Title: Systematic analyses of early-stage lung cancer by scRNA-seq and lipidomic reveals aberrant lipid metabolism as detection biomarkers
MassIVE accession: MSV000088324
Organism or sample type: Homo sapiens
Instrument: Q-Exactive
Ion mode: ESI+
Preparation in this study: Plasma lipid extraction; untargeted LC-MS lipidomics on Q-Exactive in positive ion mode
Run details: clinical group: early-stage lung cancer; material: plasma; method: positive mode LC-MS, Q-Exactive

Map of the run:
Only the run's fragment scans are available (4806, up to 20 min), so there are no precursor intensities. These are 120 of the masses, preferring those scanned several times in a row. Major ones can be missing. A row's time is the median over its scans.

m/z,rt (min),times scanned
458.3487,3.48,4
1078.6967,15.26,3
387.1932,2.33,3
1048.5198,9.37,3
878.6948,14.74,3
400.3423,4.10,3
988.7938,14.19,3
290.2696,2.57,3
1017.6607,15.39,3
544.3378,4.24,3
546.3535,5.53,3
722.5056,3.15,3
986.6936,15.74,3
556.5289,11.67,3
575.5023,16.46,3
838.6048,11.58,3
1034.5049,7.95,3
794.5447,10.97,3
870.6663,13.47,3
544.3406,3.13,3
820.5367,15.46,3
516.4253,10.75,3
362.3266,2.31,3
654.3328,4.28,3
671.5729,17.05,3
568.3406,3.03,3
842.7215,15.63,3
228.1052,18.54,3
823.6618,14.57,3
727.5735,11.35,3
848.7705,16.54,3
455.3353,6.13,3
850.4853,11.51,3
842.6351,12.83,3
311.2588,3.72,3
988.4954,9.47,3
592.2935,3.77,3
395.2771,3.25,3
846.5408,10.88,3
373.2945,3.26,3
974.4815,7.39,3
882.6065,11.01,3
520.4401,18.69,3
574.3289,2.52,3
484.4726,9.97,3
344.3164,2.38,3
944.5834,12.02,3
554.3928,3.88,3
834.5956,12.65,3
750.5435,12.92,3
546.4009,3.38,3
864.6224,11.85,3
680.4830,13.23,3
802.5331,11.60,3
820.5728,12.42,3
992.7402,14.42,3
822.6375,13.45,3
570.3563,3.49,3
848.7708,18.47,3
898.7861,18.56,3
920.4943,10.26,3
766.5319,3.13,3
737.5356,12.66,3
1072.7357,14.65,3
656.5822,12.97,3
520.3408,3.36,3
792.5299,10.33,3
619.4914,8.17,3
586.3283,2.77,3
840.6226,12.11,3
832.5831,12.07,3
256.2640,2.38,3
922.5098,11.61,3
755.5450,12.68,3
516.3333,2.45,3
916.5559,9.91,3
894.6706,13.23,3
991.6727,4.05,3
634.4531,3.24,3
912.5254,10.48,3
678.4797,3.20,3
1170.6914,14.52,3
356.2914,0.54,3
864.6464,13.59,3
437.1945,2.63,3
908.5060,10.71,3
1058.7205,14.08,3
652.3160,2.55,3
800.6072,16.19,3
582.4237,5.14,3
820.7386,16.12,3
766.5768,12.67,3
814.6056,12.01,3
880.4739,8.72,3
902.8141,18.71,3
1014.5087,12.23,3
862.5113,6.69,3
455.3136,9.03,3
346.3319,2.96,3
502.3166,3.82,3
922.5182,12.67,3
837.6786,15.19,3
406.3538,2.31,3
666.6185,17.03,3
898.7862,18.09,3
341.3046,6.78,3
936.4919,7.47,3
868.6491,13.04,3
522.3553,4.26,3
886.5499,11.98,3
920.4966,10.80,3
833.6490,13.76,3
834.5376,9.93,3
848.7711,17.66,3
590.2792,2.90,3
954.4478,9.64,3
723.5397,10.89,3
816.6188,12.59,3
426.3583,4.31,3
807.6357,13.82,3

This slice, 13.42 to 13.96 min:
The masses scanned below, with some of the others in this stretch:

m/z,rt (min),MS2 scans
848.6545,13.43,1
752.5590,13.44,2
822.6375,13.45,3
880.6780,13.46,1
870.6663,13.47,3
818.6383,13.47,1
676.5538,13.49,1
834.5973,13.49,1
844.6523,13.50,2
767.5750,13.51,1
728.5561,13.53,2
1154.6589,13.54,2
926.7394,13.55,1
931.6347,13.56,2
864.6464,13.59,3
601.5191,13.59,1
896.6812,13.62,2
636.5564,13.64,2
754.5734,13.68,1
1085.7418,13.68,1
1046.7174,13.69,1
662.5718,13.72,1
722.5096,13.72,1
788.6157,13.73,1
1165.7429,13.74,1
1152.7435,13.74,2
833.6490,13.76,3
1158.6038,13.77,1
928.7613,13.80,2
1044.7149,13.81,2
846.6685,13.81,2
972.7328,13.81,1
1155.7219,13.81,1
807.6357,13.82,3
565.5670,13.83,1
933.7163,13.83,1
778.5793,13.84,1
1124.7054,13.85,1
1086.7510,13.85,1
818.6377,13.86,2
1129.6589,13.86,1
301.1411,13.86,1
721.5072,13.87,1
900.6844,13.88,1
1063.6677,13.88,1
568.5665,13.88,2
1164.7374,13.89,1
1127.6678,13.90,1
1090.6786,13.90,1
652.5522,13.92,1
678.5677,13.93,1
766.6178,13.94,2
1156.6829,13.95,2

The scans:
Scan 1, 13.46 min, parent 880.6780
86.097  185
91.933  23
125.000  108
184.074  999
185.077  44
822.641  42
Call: Composition C51H95NO8P+; not identified further. Confidence 1.00.
Assigned peaks:
- 822.641: C48H89NO7P+ (loss of C3H6O)
- 184.074: C5H15NO4P+
- 125.000: C2H6O4P+
- 86.097: C5H12N+

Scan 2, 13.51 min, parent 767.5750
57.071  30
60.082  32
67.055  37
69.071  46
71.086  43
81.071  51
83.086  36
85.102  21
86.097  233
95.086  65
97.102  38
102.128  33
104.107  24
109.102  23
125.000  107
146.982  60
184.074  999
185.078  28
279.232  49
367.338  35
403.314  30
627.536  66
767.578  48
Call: Small ions: 95.086 C7H11+, 86.097 C5H12N+, 81.071 C6H9+.

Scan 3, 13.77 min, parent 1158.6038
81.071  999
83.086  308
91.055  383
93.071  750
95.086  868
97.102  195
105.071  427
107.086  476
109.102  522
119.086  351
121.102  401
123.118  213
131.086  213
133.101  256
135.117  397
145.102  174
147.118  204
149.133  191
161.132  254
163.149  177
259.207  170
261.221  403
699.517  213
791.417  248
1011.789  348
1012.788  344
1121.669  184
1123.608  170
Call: Small ions: 163.149 C12H19+, 149.133 C11H17+, 147.118 C11H15+, 145.102 C11H13+, 131.086 C10H11+, 123.118 C9H15+, 121.102 C9H13+, 119.086 C9H11+, 109.102 C8H13+, 107.086 C8H11+, 105.071 C8H9+, 97.102 C7H13+, 95.086 C7H11+, 93.071 C7H9+, 91.055 C7H7+, 83.086 C6H11+, 81.071 C6H9+.

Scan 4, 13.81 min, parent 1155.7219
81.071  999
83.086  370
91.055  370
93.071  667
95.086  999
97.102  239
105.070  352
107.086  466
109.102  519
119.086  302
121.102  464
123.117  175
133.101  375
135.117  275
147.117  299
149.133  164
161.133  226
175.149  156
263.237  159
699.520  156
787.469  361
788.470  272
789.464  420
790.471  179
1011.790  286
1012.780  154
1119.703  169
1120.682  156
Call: Best ion formula, uncertain: C60H108KO18+. This ion alone may not settle the call. Confidence 0.51.
Assigned peaks:
- 1119.703: C60H104KO16+ (loss of 2 H2O)
- 263.237: C18H31O+
- 175.149: C13H19+
- 161.133: C12H17+
- 149.133: C11H17+
- 147.117: C11H15+
- 135.117: C10H15+
- 133.101: C10H13+
- 123.117: C9H15+
- 121.102: C9H13+
- 119.086: C9H11+
- 109.102: C8H13+
- 107.086: C8H11+
- 105.070: C8H9+
- 97.102: C7H13+
- 95.086: C7H11+
- 93.071: C7H9+
- 91.055: C7H7+
- 83.086: C6H11+
- 81.071: C6H9+

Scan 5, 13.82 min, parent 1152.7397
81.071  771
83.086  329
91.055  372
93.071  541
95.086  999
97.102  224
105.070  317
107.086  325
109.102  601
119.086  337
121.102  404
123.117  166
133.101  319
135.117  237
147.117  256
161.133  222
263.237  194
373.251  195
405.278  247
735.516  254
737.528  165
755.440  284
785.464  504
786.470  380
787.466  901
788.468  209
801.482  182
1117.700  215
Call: Small ions: 147.117 C11H15+, 123.117 C9H15+, 121.102 C9H13+, 119.086 C9H11+, 109.102 C8H13+, 107.086 C8H11+, 105.070 C8H9+, 97.102 C7H13+, 95.086 C7H11+, 93.071 C7H9+, 91.055 C7H7+, 83.086 C6H11+, 81.071 C6H9+.

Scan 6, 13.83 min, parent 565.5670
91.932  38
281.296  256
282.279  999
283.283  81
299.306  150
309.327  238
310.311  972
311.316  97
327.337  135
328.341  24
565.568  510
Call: [M+H]+ of C36H72N2O2; probably N-[2-(hexadecanoylamino)ethyl]octadecanamide, CCCCCCCCCCCCCCCCCC(=O)NCCNC(=O)CCCCCCCCCCCCCCC or a near isomer. Confidence 0.73.
Assigned peaks:
- 565.568: C36H73N2O2+ (precursor)
- 327.337: C20H43N2O+
- 310.311: C20H40NO+
- 309.327: C20H41N2+
- 299.306: C18H39N2O+
- 282.279: C18H36NO+
- 281.296: C18H37N2+

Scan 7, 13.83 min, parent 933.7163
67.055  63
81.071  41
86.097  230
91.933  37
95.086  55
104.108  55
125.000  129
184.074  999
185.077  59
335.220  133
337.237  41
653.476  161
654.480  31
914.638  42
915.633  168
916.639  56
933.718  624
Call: Small ions: 104.108 C5H14NO+, 95.086 C7H11+, 86.097 C5H12N+, 67.055 C5H7+.

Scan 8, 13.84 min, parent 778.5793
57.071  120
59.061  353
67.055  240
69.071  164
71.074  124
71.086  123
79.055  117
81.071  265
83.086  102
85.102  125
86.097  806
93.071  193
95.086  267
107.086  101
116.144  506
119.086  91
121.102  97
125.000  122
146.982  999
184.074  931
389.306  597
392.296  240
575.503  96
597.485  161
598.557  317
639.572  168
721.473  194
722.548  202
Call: Small ions: 121.102 C9H13+, 119.086 C9H11+, 116.144 C7H18N+, 107.086 C8H11+, 95.086 C7H11+, 93.071 C7H9+, 86.097 C5H12N+, 85.102 C6H13+, 83.086 C6H11+, 81.071 C6H9+, 79.055 C6H7+, 71.086 C5H11+, 69.071 C5H9+, 67.055 C5H7+, 59.061 C2H7N2+, 57.071 C4H9+.

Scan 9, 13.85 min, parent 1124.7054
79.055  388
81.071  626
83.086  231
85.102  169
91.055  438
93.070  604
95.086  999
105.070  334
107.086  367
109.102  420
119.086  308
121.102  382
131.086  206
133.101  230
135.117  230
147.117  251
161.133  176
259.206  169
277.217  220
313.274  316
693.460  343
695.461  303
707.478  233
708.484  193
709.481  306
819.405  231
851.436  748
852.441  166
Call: Small ions: 135.117 C10H15+, 121.102 C9H13+, 119.086 C9H11+, 109.102 C8H13+, 107.086 C8H11+, 105.070 C8H9+, 95.086 C7H11+, 93.070 C7H9+, 91.055 C7H7+, 85.102 C6H13+, 83.086 C6H11+, 81.071 C6H9+, 79.055 C6H7+.

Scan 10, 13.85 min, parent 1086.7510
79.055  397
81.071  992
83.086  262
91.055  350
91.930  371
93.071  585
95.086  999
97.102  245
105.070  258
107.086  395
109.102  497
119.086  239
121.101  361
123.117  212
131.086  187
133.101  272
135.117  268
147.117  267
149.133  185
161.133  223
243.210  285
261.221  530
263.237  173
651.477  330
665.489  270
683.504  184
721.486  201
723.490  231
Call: Small ions: 135.117 C10H15+, 123.117 C9H15+, 119.086 C9H11+, 109.102 C8H13+, 107.086 C8H11+, 105.070 C8H9+, 97.102 C7H13+, 95.086 C7H11+, 93.071 C7H9+, 91.055 C7H7+, 83.086 C6H11+, 81.071 C6H9+, 79.055 C6H7+.

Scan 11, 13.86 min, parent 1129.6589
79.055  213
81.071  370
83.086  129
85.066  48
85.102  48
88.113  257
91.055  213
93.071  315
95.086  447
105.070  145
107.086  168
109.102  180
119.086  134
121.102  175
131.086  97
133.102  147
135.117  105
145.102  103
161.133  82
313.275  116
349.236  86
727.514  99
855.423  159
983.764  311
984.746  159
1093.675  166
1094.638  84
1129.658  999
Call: Small ions: 145.102 C11H13+, 135.117 C10H15+, 133.102 C10H13+, 131.086 C10H11+, 121.102 C9H13+, 119.086 C9H11+, 109.102 C8H13+, 107.086 C8H11+, 105.070 C8H9+, 95.086 C7H11+, 93.071 C7H9+, 91.055 C7H7+, 88.113 C5H14N+, 85.102 C6H13+, 83.086 C6H11+, 81.071 C6H9+, 79.055 C6H7+.

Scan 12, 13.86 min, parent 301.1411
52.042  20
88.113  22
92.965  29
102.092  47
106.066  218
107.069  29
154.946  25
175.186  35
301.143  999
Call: Small ions: 106.066 C7H8N+, 88.113 C5H14N+.

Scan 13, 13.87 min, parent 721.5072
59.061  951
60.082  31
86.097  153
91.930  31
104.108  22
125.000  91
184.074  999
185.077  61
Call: Small ions: 86.097 C5H12N+, 59.061 C2H7N2+.

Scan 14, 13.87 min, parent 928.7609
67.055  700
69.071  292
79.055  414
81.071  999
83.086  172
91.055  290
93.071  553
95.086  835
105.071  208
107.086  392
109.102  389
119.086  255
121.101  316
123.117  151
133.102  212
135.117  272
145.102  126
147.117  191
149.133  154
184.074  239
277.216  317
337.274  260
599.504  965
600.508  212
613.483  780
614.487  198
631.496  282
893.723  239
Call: Best ion formula, uncertain: C57H102NO8+.
Assigned peaks:
- 893.723: C57H97O7+ (loss of H2O + NH3)
- 631.496: C39H67O6+
- 613.483: C39H65O5+
- 599.504: C39H67O4+
- 337.274: C21H37O3+
- 277.216: C18H29O2+
- 149.133: C11H17+
- 147.117: C11H15+
- 145.102: C11H13+
- 135.117: C10H15+
- 133.102: C10H13+
- 123.117: C9H15+
- 121.101: C9H13+
- 119.086: C9H11+
- 109.102: C8H13+
- 107.086: C8H11+
- 105.071: C8H9+
- 95.086: C7H11+
- 93.071: C7H9+
- 91.055: C7H7+
- 83.086: C6H11+
- 81.071: C6H9+
- 79.055: C6H7+
- 69.071: C5H9+
- 67.055: C5H7+

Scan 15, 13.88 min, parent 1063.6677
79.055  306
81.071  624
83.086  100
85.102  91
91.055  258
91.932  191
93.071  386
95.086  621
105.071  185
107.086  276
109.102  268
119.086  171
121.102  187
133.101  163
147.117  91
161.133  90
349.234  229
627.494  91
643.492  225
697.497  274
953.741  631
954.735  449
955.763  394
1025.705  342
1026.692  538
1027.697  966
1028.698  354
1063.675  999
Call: Neutral losses: HCl to 1027.697. Small ions: 147.117 C11H15+, 121.102 C9H13+, 119.086 C9H11+, 109.102 C8H13+, 107.086 C8H11+, 105.071 C8H9+, 95.086 C7H11+, 93.071 C7H9+, 91.055 C7H7+, 85.102 C6H13+, 83.086 C6H11+, 81.071 C6H9+, 79.055 C6H7+.

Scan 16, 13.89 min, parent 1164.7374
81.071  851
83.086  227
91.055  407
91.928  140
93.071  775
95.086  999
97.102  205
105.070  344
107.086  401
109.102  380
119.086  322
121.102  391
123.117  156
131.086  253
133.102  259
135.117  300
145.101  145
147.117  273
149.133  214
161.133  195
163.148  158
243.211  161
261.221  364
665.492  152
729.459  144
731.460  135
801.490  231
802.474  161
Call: Small ions: 135.117 C10H15+, 133.102 C10H13+, 131.086 C10H11+, 123.117 C9H15+, 121.102 C9H13+, 119.086 C9H11+, 109.102 C8H13+, 107.086 C8H11+, 105.070 C8H9+, 97.102 C7H13+, 95.086 C7H11+, 93.071 C7H9+, 91.055 C7H7+, 83.086 C6H11+, 81.071 C6H9+.

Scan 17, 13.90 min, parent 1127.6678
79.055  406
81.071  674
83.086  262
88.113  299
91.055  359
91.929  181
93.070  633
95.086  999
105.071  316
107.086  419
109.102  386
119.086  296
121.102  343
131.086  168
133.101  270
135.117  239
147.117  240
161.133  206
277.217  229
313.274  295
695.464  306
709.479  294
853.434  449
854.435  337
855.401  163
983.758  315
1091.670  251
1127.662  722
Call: Small ions: 121.102 C9H13+, 119.086 C9H11+, 109.102 C8H13+, 107.086 C8H11+, 105.071 C8H9+, 95.086 C7H11+, 93.070 C7H9+, 91.055 C7H7+, 88.113 C5H14N+, 83.086 C6H11+, 81.071 C6H9+, 79.055 C6H7+.

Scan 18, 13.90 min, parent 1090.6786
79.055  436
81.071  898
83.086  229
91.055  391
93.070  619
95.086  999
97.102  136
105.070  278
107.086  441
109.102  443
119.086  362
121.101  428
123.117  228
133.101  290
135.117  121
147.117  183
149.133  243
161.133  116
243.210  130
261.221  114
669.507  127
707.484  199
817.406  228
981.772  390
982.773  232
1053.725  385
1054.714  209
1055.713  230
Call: Small ions: 161.133 C12H17+, 147.117 C11H15+, 119.086 C9H11+, 109.102 C8H13+, 107.086 C8H11+, 105.070 C8H9+, 97.102 C7H13+, 95.086 C7H11+, 93.070 C7H9+, 91.055 C7H7+, 83.086 C6H11+, 81.071 C6H9+, 79.055 C6H7+.

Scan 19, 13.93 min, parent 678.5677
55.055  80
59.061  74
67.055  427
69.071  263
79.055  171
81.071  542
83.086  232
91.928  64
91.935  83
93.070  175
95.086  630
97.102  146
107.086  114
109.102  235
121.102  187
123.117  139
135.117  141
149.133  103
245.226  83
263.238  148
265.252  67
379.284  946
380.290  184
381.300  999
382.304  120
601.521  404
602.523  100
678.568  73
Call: Best ion formula, uncertain: C41H76NO6+.
Assigned peaks:
- 678.568: C41H76NO6+ (precursor)
- 601.521: C39H69O4+ (loss of C2H7NO2)
- 381.300: C23H41O4+
- 379.284: C23H39O4+
- 265.252: C18H33O+
- 263.238: C18H31O+
- 245.226: C18H29+
- 149.133: C11H17+
- 135.117: C10H15+
- 123.117: C9H15+
- 121.102: C9H13+
- 109.102: C8H13+
- 107.086: C8H11+
- 97.102: C7H13+
- 95.086: C7H11+
- 93.070: C7H9+
- 83.086: C6H11+
- 81.071: C6H9+
- 79.055: C6H7+
- 69.071: C5H9+
- 67.055: C5H7+
- 55.055: C4H7+

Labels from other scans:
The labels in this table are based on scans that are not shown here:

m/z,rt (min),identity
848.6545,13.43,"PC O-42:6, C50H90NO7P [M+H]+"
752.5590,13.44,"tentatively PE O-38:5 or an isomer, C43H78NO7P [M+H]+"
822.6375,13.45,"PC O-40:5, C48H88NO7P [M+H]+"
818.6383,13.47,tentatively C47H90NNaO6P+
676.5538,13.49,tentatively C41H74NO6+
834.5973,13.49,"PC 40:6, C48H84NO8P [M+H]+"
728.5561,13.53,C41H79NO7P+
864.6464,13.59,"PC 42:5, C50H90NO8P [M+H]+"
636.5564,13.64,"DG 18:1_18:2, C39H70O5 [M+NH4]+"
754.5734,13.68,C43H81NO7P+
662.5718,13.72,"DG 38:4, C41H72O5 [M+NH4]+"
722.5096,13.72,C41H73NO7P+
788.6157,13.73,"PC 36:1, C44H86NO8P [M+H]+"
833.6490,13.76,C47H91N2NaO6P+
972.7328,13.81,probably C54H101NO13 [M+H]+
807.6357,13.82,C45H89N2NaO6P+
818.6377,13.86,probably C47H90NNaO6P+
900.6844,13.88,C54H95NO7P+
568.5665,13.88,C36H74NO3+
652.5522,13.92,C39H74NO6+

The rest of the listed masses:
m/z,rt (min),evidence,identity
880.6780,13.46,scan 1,C51H95NO8P+
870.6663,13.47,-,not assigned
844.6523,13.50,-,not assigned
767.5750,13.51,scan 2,not assigned
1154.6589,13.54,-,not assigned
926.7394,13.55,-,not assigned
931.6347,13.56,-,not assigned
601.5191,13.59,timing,probably [M+H-H2O]+ of the molecule that gives 636.5564 (DG 18:1_18:2)
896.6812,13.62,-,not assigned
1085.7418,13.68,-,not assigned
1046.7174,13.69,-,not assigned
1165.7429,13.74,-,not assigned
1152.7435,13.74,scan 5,not assigned
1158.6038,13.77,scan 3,not assigned
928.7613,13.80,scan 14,tentatively C57H102NO8+
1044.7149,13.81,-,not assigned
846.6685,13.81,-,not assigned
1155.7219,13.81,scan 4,tentatively C60H108KO18+
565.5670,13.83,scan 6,"likely N-[2-(hexadecanoylamino)ethyl]octadecanamide or an isomer, C36H72N2O2 [M+H]+, usually a lab contaminant"
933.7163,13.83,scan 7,not assigned
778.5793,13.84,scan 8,not assigned
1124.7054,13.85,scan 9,not assigned
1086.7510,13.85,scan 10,not assigned
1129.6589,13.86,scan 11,not assigned
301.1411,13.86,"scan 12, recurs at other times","not assigned (perhaps background, or a peak's tail)"
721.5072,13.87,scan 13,not assigned
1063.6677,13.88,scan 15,not assigned
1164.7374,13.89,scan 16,not assigned
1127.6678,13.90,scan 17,not assigned
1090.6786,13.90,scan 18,not assigned
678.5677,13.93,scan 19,tentatively C41H76NO6+
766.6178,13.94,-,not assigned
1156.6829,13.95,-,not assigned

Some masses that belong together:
- At 13.64 min, 2 masses probably come from one molecule, DG 18:1_18:2 (C39H70O5): 636.5564 [M+NH4]+ and 601.5191 [M+H-H2O]+.